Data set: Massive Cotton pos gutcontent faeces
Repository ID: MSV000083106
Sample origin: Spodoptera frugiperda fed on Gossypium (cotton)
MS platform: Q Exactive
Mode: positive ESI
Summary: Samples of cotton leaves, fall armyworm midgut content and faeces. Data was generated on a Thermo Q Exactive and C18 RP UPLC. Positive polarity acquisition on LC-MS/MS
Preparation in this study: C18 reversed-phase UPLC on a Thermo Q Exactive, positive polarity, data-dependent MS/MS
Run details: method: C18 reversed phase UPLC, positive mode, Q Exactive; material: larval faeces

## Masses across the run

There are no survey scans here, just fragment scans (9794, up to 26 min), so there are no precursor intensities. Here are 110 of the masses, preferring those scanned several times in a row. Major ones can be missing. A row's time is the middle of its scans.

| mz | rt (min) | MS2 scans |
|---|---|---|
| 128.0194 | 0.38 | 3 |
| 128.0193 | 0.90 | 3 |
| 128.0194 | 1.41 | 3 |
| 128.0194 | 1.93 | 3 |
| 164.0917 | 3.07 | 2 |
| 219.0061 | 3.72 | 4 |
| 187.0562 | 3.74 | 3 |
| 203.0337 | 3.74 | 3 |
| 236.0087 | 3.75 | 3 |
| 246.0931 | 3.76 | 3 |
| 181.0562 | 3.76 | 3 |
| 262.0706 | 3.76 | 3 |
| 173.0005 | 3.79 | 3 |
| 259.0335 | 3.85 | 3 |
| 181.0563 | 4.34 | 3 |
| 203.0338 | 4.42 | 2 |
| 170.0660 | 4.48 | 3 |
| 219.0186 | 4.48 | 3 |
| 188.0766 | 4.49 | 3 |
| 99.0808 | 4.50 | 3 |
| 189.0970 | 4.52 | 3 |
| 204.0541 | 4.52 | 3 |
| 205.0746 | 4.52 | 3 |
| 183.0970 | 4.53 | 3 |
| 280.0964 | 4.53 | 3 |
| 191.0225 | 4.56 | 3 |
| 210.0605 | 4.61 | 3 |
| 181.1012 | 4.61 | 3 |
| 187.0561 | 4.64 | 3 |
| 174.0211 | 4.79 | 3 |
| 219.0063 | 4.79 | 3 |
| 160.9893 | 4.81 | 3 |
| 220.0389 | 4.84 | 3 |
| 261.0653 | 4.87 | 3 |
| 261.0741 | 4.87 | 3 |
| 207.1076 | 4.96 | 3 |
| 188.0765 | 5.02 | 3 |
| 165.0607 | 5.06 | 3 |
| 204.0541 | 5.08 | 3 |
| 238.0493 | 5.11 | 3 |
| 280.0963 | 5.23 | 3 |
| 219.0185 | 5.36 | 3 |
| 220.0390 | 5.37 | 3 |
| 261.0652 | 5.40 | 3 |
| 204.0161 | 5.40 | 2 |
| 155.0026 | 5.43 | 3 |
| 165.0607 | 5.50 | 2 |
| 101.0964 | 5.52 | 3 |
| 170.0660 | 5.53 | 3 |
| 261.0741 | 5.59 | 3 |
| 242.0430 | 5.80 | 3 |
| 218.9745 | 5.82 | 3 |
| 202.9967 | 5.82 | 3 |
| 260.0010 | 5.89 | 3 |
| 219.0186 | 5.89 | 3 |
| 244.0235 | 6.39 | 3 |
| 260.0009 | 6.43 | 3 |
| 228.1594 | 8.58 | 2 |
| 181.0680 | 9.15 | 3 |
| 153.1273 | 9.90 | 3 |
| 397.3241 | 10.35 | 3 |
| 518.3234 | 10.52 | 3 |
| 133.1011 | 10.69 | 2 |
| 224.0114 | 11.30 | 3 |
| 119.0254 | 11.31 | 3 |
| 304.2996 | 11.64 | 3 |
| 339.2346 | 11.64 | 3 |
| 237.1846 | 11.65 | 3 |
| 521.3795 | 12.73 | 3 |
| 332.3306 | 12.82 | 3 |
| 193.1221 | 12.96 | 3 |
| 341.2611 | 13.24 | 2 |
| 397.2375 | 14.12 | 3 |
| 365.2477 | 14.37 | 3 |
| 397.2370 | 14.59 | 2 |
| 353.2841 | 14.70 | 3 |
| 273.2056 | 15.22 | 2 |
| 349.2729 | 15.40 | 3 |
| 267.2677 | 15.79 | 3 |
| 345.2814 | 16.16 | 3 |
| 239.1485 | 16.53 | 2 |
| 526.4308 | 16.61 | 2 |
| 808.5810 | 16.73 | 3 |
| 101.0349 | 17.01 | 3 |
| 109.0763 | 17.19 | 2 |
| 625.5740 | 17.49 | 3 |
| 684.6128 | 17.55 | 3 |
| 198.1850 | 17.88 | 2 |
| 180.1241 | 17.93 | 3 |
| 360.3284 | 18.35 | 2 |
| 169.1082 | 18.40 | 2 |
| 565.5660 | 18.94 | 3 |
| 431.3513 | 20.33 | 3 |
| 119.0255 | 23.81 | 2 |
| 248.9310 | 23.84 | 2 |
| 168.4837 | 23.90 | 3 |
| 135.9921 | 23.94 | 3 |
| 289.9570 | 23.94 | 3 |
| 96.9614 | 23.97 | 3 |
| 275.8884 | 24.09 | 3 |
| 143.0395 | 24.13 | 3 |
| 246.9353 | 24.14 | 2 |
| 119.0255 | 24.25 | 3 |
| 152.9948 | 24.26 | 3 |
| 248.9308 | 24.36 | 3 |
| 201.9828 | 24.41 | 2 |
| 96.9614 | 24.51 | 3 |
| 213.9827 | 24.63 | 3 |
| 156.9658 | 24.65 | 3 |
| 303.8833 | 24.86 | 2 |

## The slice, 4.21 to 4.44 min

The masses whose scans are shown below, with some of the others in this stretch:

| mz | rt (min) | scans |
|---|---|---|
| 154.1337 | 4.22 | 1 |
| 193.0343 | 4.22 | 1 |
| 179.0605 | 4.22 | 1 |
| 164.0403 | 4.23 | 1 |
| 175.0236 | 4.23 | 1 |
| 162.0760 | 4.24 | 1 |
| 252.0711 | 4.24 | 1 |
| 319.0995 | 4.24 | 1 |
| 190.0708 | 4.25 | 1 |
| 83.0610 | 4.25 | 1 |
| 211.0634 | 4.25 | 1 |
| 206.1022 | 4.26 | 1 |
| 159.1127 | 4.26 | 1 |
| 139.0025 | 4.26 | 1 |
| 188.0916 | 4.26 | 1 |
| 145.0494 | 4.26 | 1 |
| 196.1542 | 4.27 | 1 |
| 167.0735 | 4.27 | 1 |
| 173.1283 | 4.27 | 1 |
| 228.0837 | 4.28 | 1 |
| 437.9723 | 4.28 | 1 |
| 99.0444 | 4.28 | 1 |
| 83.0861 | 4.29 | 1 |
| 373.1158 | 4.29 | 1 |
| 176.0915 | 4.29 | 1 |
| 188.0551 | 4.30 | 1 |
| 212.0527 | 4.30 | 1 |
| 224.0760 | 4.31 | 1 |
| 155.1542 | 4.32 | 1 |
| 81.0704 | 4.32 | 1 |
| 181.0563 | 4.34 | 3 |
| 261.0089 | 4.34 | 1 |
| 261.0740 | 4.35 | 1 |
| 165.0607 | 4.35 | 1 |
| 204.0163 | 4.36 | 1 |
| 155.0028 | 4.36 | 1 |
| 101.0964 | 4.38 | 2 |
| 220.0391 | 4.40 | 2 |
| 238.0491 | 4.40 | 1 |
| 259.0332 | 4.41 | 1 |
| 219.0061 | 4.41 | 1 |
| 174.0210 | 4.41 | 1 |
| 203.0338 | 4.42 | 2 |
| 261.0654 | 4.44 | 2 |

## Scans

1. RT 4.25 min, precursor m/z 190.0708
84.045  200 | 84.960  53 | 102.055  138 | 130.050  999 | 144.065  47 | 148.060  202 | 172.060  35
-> C7H11NO5, seen as [M+H]+. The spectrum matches N-acetyl-dl-glutamic acid, CC(O)=NC(CCC(=O)O)C(=O)O (MSI level 2). Class: Carboxylic acids and derivatives.
Assigned peaks:
84.045 C4H6NO+ (C3H6O4 lost)
102.055 C4H8NO2+ (C3H4O3 lost)
130.050 C5H8NO3+ (C2H4O2 lost)
144.065 C6H10NO3+ (CH2O2 lost)
148.060 C5H10NO4+ (C2H2O lost)
172.060 C7H10NO4+ (H2O lost)

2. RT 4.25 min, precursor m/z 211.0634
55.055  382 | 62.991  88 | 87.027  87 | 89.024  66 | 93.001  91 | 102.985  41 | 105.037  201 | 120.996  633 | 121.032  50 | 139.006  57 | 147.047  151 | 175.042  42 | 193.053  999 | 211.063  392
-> The ion is C7H15O5S+.
Assigned peaks:
55.055 C4H7+ (C3H8O5S lost)
62.991 CH3OS+ (C6H12O4 lost)
87.027 C4H7S+ (C3H8O5 lost)
89.024 C3H5O3+ (C4H10O2S lost)
93.001 C2H5O2S+ (C5H10O3 lost)
102.985 C3H3O2S+
105.037 C4H9OS+ (C3H6O4 lost)
120.996 C3H5O3S+ (C4H10O2 lost)
121.032 C4H9O2S+ (C3H6O3 lost)
139.006 C3H7O4S+ (C4H8O lost)
147.047 C6H11O2S+ (CH2O2 + H2O lost)
175.042 C7H11O3S+ (2 H2O lost)
193.053 C7H13O4S+ (H2O lost)
211.063 C7H15O5S+ precursor

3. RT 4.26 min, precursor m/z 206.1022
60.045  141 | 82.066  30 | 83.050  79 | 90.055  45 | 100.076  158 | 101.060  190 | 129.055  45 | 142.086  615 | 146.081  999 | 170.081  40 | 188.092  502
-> Level 3: related to the [M+H]+ ion of Alaremycin 2, CC(=O)NC(C)C(=O)CCC(=O)O, with +H2O (+18.0106 Da). That gives C8H16NO5+. The formula is firmer than the structure.
Assigned peaks:
60.045 C2H6NO+ (C6H10O4 lost)
82.066 C5H8N+ (C3H8O5 lost)
83.050 C5H7O+ (C3H9NO4 lost)
90.055 C3H8NO2+ (C5H8O3 lost)
100.076 C5H10NO+ (C3H6O4 lost)
101.060 C5H9O2+ (C3H7NO3 lost)
129.055 C6H9O3+ (C2H7NO2 lost)
142.086 C7H12NO2+ (CH2O2 + H2O lost)
146.081 C6H12NO3+ (C2H4O2 lost)
170.081 C8H12NO3+ (2 H2O lost)
188.092 C8H14NO4+ (H2O lost)

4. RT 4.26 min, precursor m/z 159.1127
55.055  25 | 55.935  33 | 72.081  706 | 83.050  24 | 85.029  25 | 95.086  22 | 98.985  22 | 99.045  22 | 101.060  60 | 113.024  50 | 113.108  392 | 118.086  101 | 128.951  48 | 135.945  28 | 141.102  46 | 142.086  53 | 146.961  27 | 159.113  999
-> Likely formula C7H14N2O2 ([M+H]+, ion C7H15N2O2+). Likely class: Carboxylic acids and derivatives.
Structure candidates for C7H14N2O2 [M+H]+, most likely first:
CC(=N)NC(C(=O)O)C(C)C (in silico) (16%)
not listed (84%)
Assigned peaks:
72.081 C4H10N+ (C3H5NO2 lost)
101.060 C5H9O2+ (C2H6N2 lost)
113.108 C6H13N2+ (CH2O2 lost)
118.086 C5H12NO2+ (C2H3N lost)
141.102 C7H13N2O+ (H2O lost)
142.086 C7H12NO2+ (NH3 lost)
159.113 C7H15N2O2+ precursor

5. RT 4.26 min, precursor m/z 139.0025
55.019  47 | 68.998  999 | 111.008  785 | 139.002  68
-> The ion is C6H3O4+.
Structure candidates for C6H4O5 [M+H-H2O]+, most likely first:
2-hydroxy-6-oxopyran-4-carboxylic acid, O=C(O)c1cc(O)oc(=O)c1 (5%)
4-hydroxy-6-oxopyran-3-carboxylic acid, O=C(O)c1coc(=O)cc1O (5%)
4-hydroxy-6-oxopyran-2-carboxylic acid, O=C(O)c1cc(O)cc(=O)o1 (4%)
not listed (86%)
Assigned peaks:
55.019 C3H3O+ (C3O3 lost)
68.998 C3HO2+ (C3H2O2 lost)
111.008 C5H3O3+ (CO lost)
139.002 C6H3O4+ precursor

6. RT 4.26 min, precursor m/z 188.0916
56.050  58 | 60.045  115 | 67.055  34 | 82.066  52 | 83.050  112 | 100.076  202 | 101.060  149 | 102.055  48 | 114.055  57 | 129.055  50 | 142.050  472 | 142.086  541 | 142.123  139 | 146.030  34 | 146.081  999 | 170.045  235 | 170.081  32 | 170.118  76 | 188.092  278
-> Likely formula C8H13NO4 ([M+H]+, ion C8H14NO4+).
Structure candidates for C8H13NO4 [M+H]+, most likely first:
5-(acetamidomethyl)oxolane-2-carboxylic acid, CC(=O)NCC1CCC(C(=O)O)O1 (8%)
6-acetamido-2-oxohexanoic acid, CC(=O)NCCCCC(=O)C(=O)O (4%)
not listed (88%)
Assigned peaks:
56.050 C3H6N+ (C5H8O4 lost)
60.045 C2H6NO+ (C6H8O3 lost)
82.066 C5H8N+ (C3H6O4 lost)
83.050 C5H7O+ (C3H7NO3 lost)
100.076 C5H10NO+ (C3H4O3 lost)
101.060 C5H9O2+ (C3H5NO2 lost)
102.055 C4H8NO2+ (C4H6O2 lost)
114.055 C5H8NO2+ (C3H6O2 lost)
129.055 C6H9O3+ (C2H5NO lost)
142.050 C6H8NO3+ (C2H6O lost)
142.086 C7H12NO2+ (CH2O2 lost)
146.081 C6H12NO3+ (C2H2O lost)
188.092 C8H14NO4+ precursor

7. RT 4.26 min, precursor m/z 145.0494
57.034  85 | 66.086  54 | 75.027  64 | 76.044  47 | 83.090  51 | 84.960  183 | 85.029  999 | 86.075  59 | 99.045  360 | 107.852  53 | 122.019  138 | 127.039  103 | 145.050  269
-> The ion is C6H9O4+.
Assigned peaks:
57.034 C3H5O+ (C3H4O3 lost)
85.029 C4H5O2+ (C2H4O2 lost)
99.045 C5H7O2+ (CH2O2 lost)
127.039 C6H7O3+ (H2O lost)
145.050 C6H9O4+ precursor

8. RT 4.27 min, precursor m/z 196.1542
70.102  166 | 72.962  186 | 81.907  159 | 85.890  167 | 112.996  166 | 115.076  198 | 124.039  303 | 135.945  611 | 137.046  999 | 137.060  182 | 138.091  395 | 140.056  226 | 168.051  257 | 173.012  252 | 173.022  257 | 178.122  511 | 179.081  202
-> Reads as inorganic or metal-containing ion. This scan alone may not settle the call.

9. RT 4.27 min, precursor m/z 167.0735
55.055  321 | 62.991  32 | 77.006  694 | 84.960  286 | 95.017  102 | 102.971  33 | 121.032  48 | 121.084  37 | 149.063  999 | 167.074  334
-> Likely formula C6H14O3S ([M+H]+, ion C6H15O3S+). Likely class: Sulfonyls.
Assigned peaks:
55.055 C4H7+
77.006 C2H5OS+ (C4H10O2 lost)
95.017 C2H7O2S+ (C4H8O lost)
121.032 C4H9O2S+ (C2H6O lost)
149.063 C6H13O2S+ (H2O lost)
167.074 C6H15O3S+ precursor

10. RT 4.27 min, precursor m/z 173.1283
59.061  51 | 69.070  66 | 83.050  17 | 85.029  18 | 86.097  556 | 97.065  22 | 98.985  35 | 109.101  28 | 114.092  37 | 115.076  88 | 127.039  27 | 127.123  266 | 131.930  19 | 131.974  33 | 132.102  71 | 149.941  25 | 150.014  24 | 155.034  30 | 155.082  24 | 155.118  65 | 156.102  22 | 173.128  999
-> Likely formula C8H16N2O2 ([M+H]+, ion C8H17N2O2+). Likely class: Carboxylic acids and derivatives.
Structure candidates for C8H16N2O2 [M+H]+, most likely first:
CC(N)=NC(CC(C)C)C(=O)O (in silico) (13%)
not listed (87%)
Assigned peaks:
59.061 C2H7N2+ (C6H10O2 lost)
69.070 C5H9+ (C3H8N2O2 lost)
86.097 C5H12N+ (C3H5NO2 lost)
114.092 C6H12NO+ (C2H5NO lost)
115.076 C6H11O2+ (C2H6N2 lost)
127.123 C7H15N2+ (CH2O2 lost)
132.102 C6H14NO2+ (C2H3N lost)
155.118 C8H15N2O+ (H2O lost)
156.102 C8H14NO2+ (NH3 lost)
173.128 C8H17N2O2+ precursor

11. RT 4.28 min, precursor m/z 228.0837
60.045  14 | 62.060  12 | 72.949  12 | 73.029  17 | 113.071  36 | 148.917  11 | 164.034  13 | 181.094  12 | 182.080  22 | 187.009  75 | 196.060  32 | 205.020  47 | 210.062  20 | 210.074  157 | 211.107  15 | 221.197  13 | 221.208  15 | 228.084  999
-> The ion is C8H15NNaO5+. Another ion of the same compound would help confirm this.

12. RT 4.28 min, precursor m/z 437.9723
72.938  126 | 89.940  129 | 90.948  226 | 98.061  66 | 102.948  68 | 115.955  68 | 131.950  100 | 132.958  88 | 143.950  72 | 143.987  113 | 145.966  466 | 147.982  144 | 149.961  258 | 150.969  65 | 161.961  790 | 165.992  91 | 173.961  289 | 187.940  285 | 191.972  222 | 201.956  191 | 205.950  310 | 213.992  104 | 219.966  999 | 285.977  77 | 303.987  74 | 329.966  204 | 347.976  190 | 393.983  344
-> Reads as inorganic or metal-containing ion.

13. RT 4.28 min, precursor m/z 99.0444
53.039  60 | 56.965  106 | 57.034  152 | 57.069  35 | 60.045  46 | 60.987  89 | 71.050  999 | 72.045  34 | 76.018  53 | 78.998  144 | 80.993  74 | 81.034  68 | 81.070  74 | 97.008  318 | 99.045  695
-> The ion is C5H7O2+.
Assigned peaks:
53.039 C4H5+ (CH2O2 lost)
57.034 C3H5O+ (C2H2O lost)
71.050 C4H7O+ (CO lost)
81.034 C5H5O+ (H2O lost)
99.045 C5H7O2+ precursor

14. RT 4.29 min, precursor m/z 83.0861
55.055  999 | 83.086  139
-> Neutral losses: C2H4 to 55.055. Low-mass fragments fit 55.055 C4H7+.

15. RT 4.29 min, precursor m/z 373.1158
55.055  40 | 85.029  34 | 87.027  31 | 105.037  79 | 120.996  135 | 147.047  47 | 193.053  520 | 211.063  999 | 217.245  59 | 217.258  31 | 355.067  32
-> Likely formula C13H24O10S ([M+H]+, ion C13H25O10S+).
Assigned peaks:
105.037 C4H9OS+
120.996 C3H5O3S+
147.047 C6H11O2S+
193.053 C7H13O4S+ (C6H12O6 lost)
211.063 C7H15O5S+ (C6H10O5 lost)

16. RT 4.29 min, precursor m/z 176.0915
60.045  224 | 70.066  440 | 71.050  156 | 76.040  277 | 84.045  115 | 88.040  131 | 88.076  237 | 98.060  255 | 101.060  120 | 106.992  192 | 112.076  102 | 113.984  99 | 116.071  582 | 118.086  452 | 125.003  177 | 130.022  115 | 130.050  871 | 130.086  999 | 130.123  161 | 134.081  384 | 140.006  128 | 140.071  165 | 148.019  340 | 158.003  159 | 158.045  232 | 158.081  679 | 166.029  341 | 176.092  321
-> Likely formula C7H13NO4 ([M+H]+, ion C7H14NO4+). Likely class: Carboxylic acids and derivatives.
Structure candidates for C7H13NO4 [M+H]+, most likely first:
2-acetamido-5-hydroxypentanoic acid, CC(=O)NC(CCCO)C(=O)O (in silico) (12%)
2-acetamido-4-hydroxypentanoic acid, CC(=O)NC(CC(C)O)C(=O)O (5%)
not listed (83%)
Assigned peaks:
60.045 C2H6NO+ (C5H8O3 lost)
70.066 C4H8N+ (C3H6O4 lost)
71.050 C4H7O+ (C3H7NO3 lost)
76.040 C2H6NO2+ (C5H8O2 lost)
84.045 C4H6NO+ (C3H8O3 lost)
88.040 C3H6NO2+ (C4H8O2 lost)
88.076 C4H10NO+ (C3H4O3 lost)
98.060 C5H8NO+ (C2H6O3 lost)
101.060 C5H9O2+ (C2H5NO2 lost)
112.076 C6H10NO+ (CH2O2 + H2O lost)
116.071 C5H10NO2+ (C2H4O2 lost)
118.086 C5H12NO2+ (C2H2O2 lost)
130.050 C5H8NO3+ (C2H6O lost)
130.086 C6H12NO2+ (CH2O2 lost)
134.081 C5H12NO3+ (C2H2O lost)
140.071 C7H10NO2+ (2 H2O lost)
158.081 C7H12NO3+ (H2O lost)
176.092 C7H14NO4+ precursor

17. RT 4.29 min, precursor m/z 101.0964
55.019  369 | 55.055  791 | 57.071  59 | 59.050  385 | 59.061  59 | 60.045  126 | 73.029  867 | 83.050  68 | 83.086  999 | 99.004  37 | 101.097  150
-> Likely formula C6H12O ([M+H]+, ion C6H13O+).
Structure candidates for C6H12O [M+H]+, most likely first:
Ethyl isopropyl ketone, CCC(=O)C(C)C (12%)
Methyl isobutyl ketone, CC(=O)CC(C)C (3%)
not listed (85%)
Assigned peaks:
55.055 C4H7+ (C2H6O lost)
57.071 C4H9+ (C2H4O lost)
59.050 C3H7O+ (C3H6 lost)
83.086 C6H11+ (H2O lost)
101.097 C6H13O+ precursor

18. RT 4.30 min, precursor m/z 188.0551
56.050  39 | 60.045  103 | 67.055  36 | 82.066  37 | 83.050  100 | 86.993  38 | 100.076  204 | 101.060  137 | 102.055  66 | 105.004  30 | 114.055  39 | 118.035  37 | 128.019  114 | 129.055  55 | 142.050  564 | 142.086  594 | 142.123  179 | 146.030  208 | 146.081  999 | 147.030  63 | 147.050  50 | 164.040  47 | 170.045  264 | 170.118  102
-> Tentative composition C7H10NO5+. Much of the strong signal is not assigned to this ion.

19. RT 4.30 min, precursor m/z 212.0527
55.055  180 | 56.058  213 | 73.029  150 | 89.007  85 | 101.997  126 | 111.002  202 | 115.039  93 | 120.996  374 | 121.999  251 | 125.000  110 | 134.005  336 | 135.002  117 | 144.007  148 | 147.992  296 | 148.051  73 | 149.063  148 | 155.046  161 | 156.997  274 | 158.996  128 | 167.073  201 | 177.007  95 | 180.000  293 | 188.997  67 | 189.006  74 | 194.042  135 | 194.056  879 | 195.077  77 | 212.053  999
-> Appears at about the same time as scan 1, and the two masses fit one molecule, C7H11NO5, as [M+H]+ there and [M+Na]+ here. So this ion is probably C7H11NNaO5+.

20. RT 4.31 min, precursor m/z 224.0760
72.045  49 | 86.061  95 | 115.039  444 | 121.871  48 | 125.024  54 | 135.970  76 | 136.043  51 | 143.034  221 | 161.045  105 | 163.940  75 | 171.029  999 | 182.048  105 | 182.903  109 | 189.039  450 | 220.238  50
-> Likely formula C7H10O7 ([M+NH4]+, ion C7H14NO7+).
Structure candidates for C7H10O7 [M+NH4]+, most likely first:
Homocitric acid, O=C(O)CCC(O)(CC(=O)O)C(=O)O (22%)
Homoisocitric acid, O=C(O)CCC(C(=O)O)C(O)C(=O)O (13%)
2-methylisocitrate, CC(O)(C(=O)O)C(CC(=O)O)C(=O)O (6%)
2-methylcitrate, CC(C(=O)O)C(O)(CC(=O)O)C(=O)O (3%)
1-hydroxy-2-methylpropane-1,2,3-tricarboxylic acid, CC(CC(=O)O)(C(=O)O)C(O)C(=O)O (3%)
not listed (53%)
Assigned peaks:
115.039 C5H7O3+ (C2H7NO4 lost)
125.024 C6H5O3+
143.034 C6H7O4+
161.045 C6H9O5+ (CH5NO2 lost)
171.029 C7H7O5+ (2 H2O + NH3 lost)
189.039 C7H9O6+ (H2O + NH3 lost)

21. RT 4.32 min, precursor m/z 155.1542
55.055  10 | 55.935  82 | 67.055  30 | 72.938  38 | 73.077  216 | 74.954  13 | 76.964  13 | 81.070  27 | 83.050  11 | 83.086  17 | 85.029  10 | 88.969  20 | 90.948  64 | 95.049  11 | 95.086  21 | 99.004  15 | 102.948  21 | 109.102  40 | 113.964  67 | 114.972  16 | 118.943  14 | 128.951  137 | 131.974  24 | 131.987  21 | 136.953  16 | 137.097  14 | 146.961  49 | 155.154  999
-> Tentative composition C9H19N2+.

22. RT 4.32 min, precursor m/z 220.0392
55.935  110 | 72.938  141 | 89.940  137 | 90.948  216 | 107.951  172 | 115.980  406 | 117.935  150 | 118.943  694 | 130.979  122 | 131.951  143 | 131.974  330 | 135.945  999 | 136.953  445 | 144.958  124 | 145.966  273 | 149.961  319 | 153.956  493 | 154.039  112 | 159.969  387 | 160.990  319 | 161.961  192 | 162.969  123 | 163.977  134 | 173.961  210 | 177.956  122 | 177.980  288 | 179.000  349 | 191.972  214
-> Reads as inorganic or metal-containing ion.

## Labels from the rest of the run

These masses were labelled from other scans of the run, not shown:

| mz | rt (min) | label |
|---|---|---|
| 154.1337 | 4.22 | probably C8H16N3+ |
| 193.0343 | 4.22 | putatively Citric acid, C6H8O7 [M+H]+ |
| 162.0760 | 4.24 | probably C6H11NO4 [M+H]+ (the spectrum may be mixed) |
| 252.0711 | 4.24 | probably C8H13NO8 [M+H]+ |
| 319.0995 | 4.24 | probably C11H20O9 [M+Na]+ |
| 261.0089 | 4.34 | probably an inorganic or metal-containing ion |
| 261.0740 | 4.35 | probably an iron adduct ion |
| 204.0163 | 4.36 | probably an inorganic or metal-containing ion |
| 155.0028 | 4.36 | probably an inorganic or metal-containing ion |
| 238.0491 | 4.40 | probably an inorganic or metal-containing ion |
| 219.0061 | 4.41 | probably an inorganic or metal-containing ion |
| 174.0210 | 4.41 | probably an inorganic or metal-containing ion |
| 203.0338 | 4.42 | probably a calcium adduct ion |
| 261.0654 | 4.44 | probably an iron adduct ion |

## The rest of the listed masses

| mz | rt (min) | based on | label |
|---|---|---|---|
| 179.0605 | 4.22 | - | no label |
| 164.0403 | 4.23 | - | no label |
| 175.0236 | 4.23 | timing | probably [M+H-H2O]+ of the molecule that gives 193.0343 (putatively Citric acid) |
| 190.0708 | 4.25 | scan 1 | putatively N-acetyl-dl-glutamic acid, C7H11NO5 [M+H]+ |
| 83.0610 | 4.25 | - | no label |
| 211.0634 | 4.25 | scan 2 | C7H15O5S+ |
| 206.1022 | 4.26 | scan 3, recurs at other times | C8H16NO5+ (perhaps background, or a peak's tail) |
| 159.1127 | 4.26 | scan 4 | probably C7H14N2O2 [M+H]+ |
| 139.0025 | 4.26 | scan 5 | C6H3O4+ |
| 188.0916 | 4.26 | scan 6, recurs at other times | probably C8H13NO4 [M+H]+ (perhaps background, or a peak's tail) |
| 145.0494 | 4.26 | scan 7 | C6H9O4+ |
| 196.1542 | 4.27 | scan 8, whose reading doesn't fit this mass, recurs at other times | no label (perhaps background, or a peak's tail) |
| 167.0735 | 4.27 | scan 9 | probably C6H14O3S [M+H]+ |
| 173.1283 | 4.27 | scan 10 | probably C8H16N2O2 [M+H]+ |
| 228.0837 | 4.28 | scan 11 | probably C8H15NNaO5+ |
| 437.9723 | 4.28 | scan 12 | probably an inorganic or metal-containing ion |
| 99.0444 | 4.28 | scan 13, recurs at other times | C5H7O2+ (perhaps background, or a peak's tail) |
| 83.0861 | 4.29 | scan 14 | no label |
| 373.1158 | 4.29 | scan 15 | probably C13H24O10S [M+H]+ |
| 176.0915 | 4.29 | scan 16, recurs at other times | probably C7H13NO4 [M+H]+ (perhaps background, or a peak's tail) |
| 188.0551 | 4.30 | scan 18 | tentatively C7H10NO5+ (the spectrum may be mixed) |
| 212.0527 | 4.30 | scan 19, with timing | probably [M+Na]+ of the molecule that gives 190.0708 (putatively N-acetyl-dl-glutamic acid) |
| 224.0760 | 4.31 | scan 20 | probably C7H10O7 [M+NH4]+ |
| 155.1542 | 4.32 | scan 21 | tentatively C9H19N2+ |
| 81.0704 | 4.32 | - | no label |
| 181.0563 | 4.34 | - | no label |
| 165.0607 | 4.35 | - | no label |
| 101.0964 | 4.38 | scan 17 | probably C6H12O [M+H]+ |
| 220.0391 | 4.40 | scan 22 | probably an inorganic or metal-containing ion |
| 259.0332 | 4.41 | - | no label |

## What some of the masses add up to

- At 4.22 min, 2 masses probably come from one molecule, putatively Citric acid (C6H8O7): 193.0343 [M+H]+ and 175.0236 [M+H-H2O]+.
- At 4.25 min, 2 masses probably come from one molecule, putatively N-acetyl-dl-glutamic acid (C7H11NO5): 190.0708 [M+H]+ and 212.0527 [M+Na]+.